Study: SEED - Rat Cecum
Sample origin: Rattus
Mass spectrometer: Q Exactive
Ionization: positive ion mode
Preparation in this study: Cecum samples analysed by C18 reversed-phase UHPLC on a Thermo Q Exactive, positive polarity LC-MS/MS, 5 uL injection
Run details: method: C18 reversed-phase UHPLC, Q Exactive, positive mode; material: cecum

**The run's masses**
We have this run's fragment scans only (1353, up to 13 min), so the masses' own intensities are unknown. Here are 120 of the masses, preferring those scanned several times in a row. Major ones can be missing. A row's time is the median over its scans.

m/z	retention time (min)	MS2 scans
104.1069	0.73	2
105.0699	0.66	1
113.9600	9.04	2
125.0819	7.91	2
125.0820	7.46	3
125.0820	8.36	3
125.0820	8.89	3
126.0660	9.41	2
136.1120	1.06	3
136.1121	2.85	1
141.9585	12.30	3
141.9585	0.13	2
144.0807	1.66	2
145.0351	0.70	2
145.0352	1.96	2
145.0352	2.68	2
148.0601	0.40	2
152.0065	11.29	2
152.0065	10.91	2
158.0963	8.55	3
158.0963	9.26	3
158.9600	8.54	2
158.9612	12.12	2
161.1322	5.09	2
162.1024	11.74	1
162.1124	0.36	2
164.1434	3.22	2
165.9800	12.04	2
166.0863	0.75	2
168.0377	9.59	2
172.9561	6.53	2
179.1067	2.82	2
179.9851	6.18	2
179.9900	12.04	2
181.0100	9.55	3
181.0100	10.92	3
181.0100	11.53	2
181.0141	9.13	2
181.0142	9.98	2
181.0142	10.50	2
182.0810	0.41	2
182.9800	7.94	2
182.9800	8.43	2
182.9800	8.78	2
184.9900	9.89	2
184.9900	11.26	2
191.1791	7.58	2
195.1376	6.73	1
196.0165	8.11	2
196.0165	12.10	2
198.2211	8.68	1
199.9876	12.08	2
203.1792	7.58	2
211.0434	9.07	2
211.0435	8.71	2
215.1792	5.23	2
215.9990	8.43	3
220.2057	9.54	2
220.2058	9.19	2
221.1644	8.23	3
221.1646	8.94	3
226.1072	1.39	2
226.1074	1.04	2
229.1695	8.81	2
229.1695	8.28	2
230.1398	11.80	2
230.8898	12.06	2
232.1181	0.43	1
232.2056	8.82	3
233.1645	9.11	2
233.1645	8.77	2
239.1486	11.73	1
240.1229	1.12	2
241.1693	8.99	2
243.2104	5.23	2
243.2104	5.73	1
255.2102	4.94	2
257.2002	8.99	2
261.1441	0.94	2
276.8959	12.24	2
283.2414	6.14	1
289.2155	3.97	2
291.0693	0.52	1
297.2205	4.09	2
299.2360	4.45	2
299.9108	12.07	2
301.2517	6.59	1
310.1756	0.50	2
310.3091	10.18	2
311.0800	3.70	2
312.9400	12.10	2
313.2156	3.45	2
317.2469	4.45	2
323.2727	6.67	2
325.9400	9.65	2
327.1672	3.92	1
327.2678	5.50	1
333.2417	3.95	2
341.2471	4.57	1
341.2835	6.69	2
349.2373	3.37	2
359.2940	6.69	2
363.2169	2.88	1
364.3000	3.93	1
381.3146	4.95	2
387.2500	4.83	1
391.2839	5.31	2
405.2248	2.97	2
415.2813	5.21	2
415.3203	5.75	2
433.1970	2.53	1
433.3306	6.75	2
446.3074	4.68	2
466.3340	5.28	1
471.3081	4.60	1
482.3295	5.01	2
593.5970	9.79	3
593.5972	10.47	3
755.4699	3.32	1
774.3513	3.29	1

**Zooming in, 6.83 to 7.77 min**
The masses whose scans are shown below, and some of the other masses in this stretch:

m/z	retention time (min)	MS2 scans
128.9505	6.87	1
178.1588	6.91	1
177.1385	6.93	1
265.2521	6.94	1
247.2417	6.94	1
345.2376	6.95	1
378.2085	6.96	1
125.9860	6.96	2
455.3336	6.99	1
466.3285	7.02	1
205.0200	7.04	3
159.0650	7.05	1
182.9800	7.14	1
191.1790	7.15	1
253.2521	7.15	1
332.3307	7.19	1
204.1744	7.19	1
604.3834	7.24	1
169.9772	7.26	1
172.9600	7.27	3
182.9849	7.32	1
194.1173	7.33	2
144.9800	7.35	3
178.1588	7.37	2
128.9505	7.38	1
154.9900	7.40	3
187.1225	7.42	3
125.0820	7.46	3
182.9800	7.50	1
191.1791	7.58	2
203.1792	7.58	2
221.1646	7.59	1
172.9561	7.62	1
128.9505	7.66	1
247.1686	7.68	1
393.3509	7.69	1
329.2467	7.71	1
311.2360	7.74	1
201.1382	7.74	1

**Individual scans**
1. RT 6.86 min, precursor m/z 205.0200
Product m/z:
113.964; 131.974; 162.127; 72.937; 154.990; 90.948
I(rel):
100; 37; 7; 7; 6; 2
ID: Reads as inorganic or metal-containing ion. Confidence 0.80.

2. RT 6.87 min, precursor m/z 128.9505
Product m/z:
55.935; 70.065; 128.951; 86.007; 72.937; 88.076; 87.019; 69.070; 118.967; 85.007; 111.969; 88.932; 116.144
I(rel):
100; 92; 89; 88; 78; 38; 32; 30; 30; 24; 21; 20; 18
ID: Probably not a sample metabolite as such: iron adduct ion, FeC2H3NO2+. A better scan would help confirm this. Confidence 0.95.

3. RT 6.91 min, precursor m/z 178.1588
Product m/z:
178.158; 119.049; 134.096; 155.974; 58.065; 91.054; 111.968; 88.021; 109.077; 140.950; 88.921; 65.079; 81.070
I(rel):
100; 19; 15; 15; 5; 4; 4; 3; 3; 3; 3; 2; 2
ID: Best ion formula, uncertain: C12H20N+.

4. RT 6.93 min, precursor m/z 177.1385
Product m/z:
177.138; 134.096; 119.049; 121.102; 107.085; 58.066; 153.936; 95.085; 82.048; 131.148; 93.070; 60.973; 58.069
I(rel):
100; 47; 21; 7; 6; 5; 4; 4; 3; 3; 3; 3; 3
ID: Likely formula C11H16N2 ([M+H]+, ion C11H17N2+). Confidence 0.86.
Assigned peaks: 58.066: C3H8N+ | 93.070: C7H9+ loss of C4H8N2 | 95.085: C7H11+ loss of C4H6N2 | 107.085: C8H11+ loss of C3H6N2 | 121.102: C9H13+ loss of C2H4N2 | 134.096: C9H12N+ loss of C2H5N | 177.138: C11H17N2+ precursor
Structure candidates for C11H16N2 [M+H]+, most likely first: 1-(3-Methylphenyl)piperazine, Cc1cccc(N2CCNCC2)c1: 20% | 1-(4-methylphenyl)piperazine, Cc1ccc(N2CCNCC2)cc1: 5% | Ortho-Methylphenylpiperazine, Cc1ccccc1N1CCNCC1: 3% | 1-methyl-3-phenylpiperazine, CN1CCNC(c2ccccc2)C1: 3% | something else: 69%

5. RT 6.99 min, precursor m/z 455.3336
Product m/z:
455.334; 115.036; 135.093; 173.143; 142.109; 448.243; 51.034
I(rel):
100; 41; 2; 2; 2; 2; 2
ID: Best ion formula, uncertain: C24H48NaO6+. Confidence 0.77.
Assigned peaks: 115.036: C3H8NaO3+ | 455.334: C24H48NaO6+ precursor

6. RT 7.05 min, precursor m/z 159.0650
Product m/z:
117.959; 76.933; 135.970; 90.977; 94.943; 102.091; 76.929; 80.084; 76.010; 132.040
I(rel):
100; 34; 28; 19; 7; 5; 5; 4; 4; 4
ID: Reads as inorganic or metal-containing ion. Confidence 0.80.

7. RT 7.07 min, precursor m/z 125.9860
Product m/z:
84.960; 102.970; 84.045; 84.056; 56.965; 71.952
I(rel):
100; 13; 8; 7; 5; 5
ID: Probably not a sample metabolite as such: calcium adduct ion, CaC3H4NO2+. Confidence 0.65.

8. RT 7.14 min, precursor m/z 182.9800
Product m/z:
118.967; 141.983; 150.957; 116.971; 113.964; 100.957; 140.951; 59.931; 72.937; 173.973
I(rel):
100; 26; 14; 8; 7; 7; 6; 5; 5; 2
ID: Reads as inorganic or metal-containing ion. Confidence 0.80.

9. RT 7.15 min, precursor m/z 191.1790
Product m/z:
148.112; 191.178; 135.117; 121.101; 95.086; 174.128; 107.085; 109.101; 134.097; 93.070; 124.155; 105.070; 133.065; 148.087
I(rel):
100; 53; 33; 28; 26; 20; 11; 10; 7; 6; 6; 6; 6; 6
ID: The ion is C14H23+.

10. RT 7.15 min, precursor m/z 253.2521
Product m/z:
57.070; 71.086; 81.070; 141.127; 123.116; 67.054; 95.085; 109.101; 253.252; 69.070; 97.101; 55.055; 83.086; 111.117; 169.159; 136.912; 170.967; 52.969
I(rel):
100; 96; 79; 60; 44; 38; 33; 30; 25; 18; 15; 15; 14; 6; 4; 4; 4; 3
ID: The ion is C17H33O+. Confidence 1.00. Likely class: Fatty Acyls.
Assigned peaks: 55.055: C4H7+ | 57.070: C4H9+ | 67.054: C5H7+ | 69.070: C5H9+ | 71.086: C5H11+ | 81.070: C6H9+ | 83.086: C6H11+ | 95.085: C7H11+ | 97.101: C7H13+ | 109.101: C8H13+ | 111.117: C8H15+ | 123.116: C9H15+ | 141.127: C9H17O+ | 169.159: C11H21O+ loss of C6H12 | 253.252: C17H33O+ precursor

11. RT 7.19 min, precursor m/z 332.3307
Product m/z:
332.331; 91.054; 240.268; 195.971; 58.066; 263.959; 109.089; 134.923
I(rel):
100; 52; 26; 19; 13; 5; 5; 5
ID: Benzyl-dimethyl-tetradecylammonium, CCCCCCCCCCCCCC[N+](C)(C)Cc1ccccc1 or a close isomer (C23H42N, [M]+). Confidence 0.97. Likely class: Benzene and substituted derivatives.
Assigned peaks: 58.066: C3H8N+ | 91.054: C7H7+ | 240.268: C16H34N+ loss of C7H8 | 332.331: C23H42N+ precursor

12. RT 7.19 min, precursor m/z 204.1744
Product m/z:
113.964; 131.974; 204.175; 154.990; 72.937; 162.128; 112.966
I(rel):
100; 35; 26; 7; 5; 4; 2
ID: Best ion formula, uncertain: C14H22N+. This ion alone may not settle the call. Some main peaks are unassigned, so the spectrum may be mixed.

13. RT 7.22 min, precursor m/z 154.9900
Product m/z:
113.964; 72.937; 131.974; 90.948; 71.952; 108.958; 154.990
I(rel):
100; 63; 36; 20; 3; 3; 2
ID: Reads as inorganic or metal-containing ion. Confidence 0.80.

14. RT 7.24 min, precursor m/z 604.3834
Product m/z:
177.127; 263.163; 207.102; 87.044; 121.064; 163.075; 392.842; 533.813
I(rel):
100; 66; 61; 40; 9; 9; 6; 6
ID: Likely Cc1cc(CCC(=O)OCCOCCOCCOC(=O)CCc2cc(C)c(O)c(C(C)(C)C)c2)cc(C(C)(C)C)c1O (C34H50O8, [M+NH4]+). Confidence 0.84. Likely class: Benzene and substituted derivatives.
Assigned peaks: 87.044: C4H7O2+ | 121.064: C8H9O+ | 163.075: C10H11O2+ | 177.127: C12H17O+ from *Cc1cc(C)c(O)c(C(C)(C)C)c1 | 207.102: C12H15O3+
Structure candidates for C34H50O8 [M+NH4]+, most likely first: Cc1cc(CCC(=O)OCCOCCOCCOC(=O)CCc2cc(C)c(O)c(C(C)(C)C)c2)cc(C(C)(C)C)c1O: 84% | something else: 16%

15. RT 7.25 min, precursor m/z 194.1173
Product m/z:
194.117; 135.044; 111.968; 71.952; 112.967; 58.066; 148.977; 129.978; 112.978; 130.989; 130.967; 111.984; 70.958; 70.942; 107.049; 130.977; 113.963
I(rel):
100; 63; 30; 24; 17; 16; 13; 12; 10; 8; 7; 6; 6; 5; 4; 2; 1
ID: Likely formula C11H16NO2 ([M]+, ion C11H16NO2+).

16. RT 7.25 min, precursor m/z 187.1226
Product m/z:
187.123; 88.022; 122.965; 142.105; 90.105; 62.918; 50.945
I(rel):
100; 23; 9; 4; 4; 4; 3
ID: Best ion formula, uncertain: C12H15N2+. A better scan would help confirm this.

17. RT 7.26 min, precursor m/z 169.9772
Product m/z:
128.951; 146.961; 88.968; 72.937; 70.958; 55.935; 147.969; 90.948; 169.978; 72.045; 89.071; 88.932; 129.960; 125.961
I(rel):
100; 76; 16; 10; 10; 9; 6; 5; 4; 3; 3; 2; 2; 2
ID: Reads as inorganic or metal-containing ion. Confidence 0.80.

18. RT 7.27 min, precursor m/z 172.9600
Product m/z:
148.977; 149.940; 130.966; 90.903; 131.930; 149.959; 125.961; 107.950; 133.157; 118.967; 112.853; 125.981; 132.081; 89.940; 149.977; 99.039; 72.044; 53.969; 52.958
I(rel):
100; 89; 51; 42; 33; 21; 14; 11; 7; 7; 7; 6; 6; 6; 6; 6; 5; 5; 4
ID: Reads as inorganic or metal-containing ion. Confidence 0.80.

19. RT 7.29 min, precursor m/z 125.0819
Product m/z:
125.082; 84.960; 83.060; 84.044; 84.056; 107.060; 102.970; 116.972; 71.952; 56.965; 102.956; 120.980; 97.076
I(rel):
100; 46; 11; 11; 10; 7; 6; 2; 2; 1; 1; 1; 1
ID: Likely formula C5H8N4 ([M+H]+, ion C5H9N4+).

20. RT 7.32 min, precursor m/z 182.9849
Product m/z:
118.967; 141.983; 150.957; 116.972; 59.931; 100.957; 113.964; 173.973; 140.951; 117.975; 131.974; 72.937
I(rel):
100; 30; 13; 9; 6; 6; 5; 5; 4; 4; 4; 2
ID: Reads as inorganic or metal-containing ion. Confidence 0.80.

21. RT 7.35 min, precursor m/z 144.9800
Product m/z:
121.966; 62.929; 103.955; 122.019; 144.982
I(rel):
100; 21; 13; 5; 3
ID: Reads as inorganic or metal-containing ion. Confidence 0.80.

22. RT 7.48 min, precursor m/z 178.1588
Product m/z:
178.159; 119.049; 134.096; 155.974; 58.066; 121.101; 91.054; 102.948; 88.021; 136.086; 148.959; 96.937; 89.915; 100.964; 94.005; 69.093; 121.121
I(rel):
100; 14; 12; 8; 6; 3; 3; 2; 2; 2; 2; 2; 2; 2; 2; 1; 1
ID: Best ion formula, uncertain: C12H20N+.

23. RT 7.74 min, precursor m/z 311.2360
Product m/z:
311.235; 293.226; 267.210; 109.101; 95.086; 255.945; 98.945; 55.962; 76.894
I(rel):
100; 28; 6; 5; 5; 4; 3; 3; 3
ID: The ion is C22H31O+. Confidence 0.97.
Assigned peaks: 95.086: C7H11+ | 109.101: C8H13+ | 267.210: C20H27+ loss of C2H4O | 293.226: C22H29+ loss of H2O | 311.235: C22H31O+ precursor

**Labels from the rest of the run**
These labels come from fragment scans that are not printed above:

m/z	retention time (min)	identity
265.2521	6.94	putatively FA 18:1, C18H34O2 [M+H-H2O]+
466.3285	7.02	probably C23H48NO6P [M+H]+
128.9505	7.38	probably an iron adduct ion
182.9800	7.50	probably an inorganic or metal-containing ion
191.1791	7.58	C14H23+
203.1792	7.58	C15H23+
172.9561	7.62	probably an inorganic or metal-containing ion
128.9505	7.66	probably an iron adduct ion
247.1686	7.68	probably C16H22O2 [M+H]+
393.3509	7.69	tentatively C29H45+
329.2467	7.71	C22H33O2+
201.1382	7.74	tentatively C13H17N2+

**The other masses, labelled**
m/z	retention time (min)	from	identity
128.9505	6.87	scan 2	probably an iron adduct ion
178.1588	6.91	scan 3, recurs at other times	tentatively C12H20N+ (perhaps background, or a peak's tail)
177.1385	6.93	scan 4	probably C11H16N2 [M+H]+
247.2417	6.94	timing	probably [M+H-2H2O]+ of the molecule that gives 265.2521 (putatively FA 18:1)
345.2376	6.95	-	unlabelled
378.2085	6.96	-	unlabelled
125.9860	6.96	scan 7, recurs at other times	probably a calcium adduct ion (perhaps background, or a peak's tail)
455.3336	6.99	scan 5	tentatively C24H48NaO6+
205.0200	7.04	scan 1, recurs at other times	probably an inorganic or metal-containing ion (perhaps background, or a peak's tail)
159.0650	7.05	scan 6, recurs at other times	probably an inorganic or metal-containing ion (perhaps background, or a peak's tail)
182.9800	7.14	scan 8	probably an inorganic or metal-containing ion
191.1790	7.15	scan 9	probably C14H23+
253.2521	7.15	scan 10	C17H33O+
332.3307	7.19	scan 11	Benzyl-dimethyl-tetradecylammonium or an isomer, C23H42N [M]+, usually a lab contaminant
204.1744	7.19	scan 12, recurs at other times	tentatively C14H22N+ (the spectrum may be mixed) (perhaps background, or a peak's tail)
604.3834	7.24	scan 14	likely Cc1cc(CCC(=O)OCCOCCOCCOC(=O)CCc2cc(C)c(O)c(C(C)(C)C)c2)cc(C(C)(C)C)c1O, C34H50O8 [M+NH4]+, usually a lab contaminant
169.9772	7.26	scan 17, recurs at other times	probably an inorganic or metal-containing ion (perhaps background, or a peak's tail)
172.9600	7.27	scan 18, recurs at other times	probably an inorganic or metal-containing ion (perhaps background, or a peak's tail)
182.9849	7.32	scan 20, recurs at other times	probably an inorganic or metal-containing ion (perhaps background, or a peak's tail)
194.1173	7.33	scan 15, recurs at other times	probably C11H16NO2 [M]+ (perhaps background, or a peak's tail)
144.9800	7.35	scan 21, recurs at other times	probably an inorganic or metal-containing ion (perhaps background, or a peak's tail)
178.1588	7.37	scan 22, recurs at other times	tentatively C12H20N+ (perhaps background, or a peak's tail)
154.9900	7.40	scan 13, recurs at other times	probably an inorganic or metal-containing ion (perhaps background, or a peak's tail)
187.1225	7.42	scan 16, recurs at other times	tentatively C12H15N2+ (perhaps background, or a peak's tail)
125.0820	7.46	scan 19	probably C5H8N4 [M+H]+
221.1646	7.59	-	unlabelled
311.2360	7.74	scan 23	C22H31O+

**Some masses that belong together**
- At 6.94 min, 2 masses probably come from one molecule, putatively FA 18:1 (C18H34O2): 265.2521 [M+H-H2O]+ and 247.2417 [M+H-2H2O]+.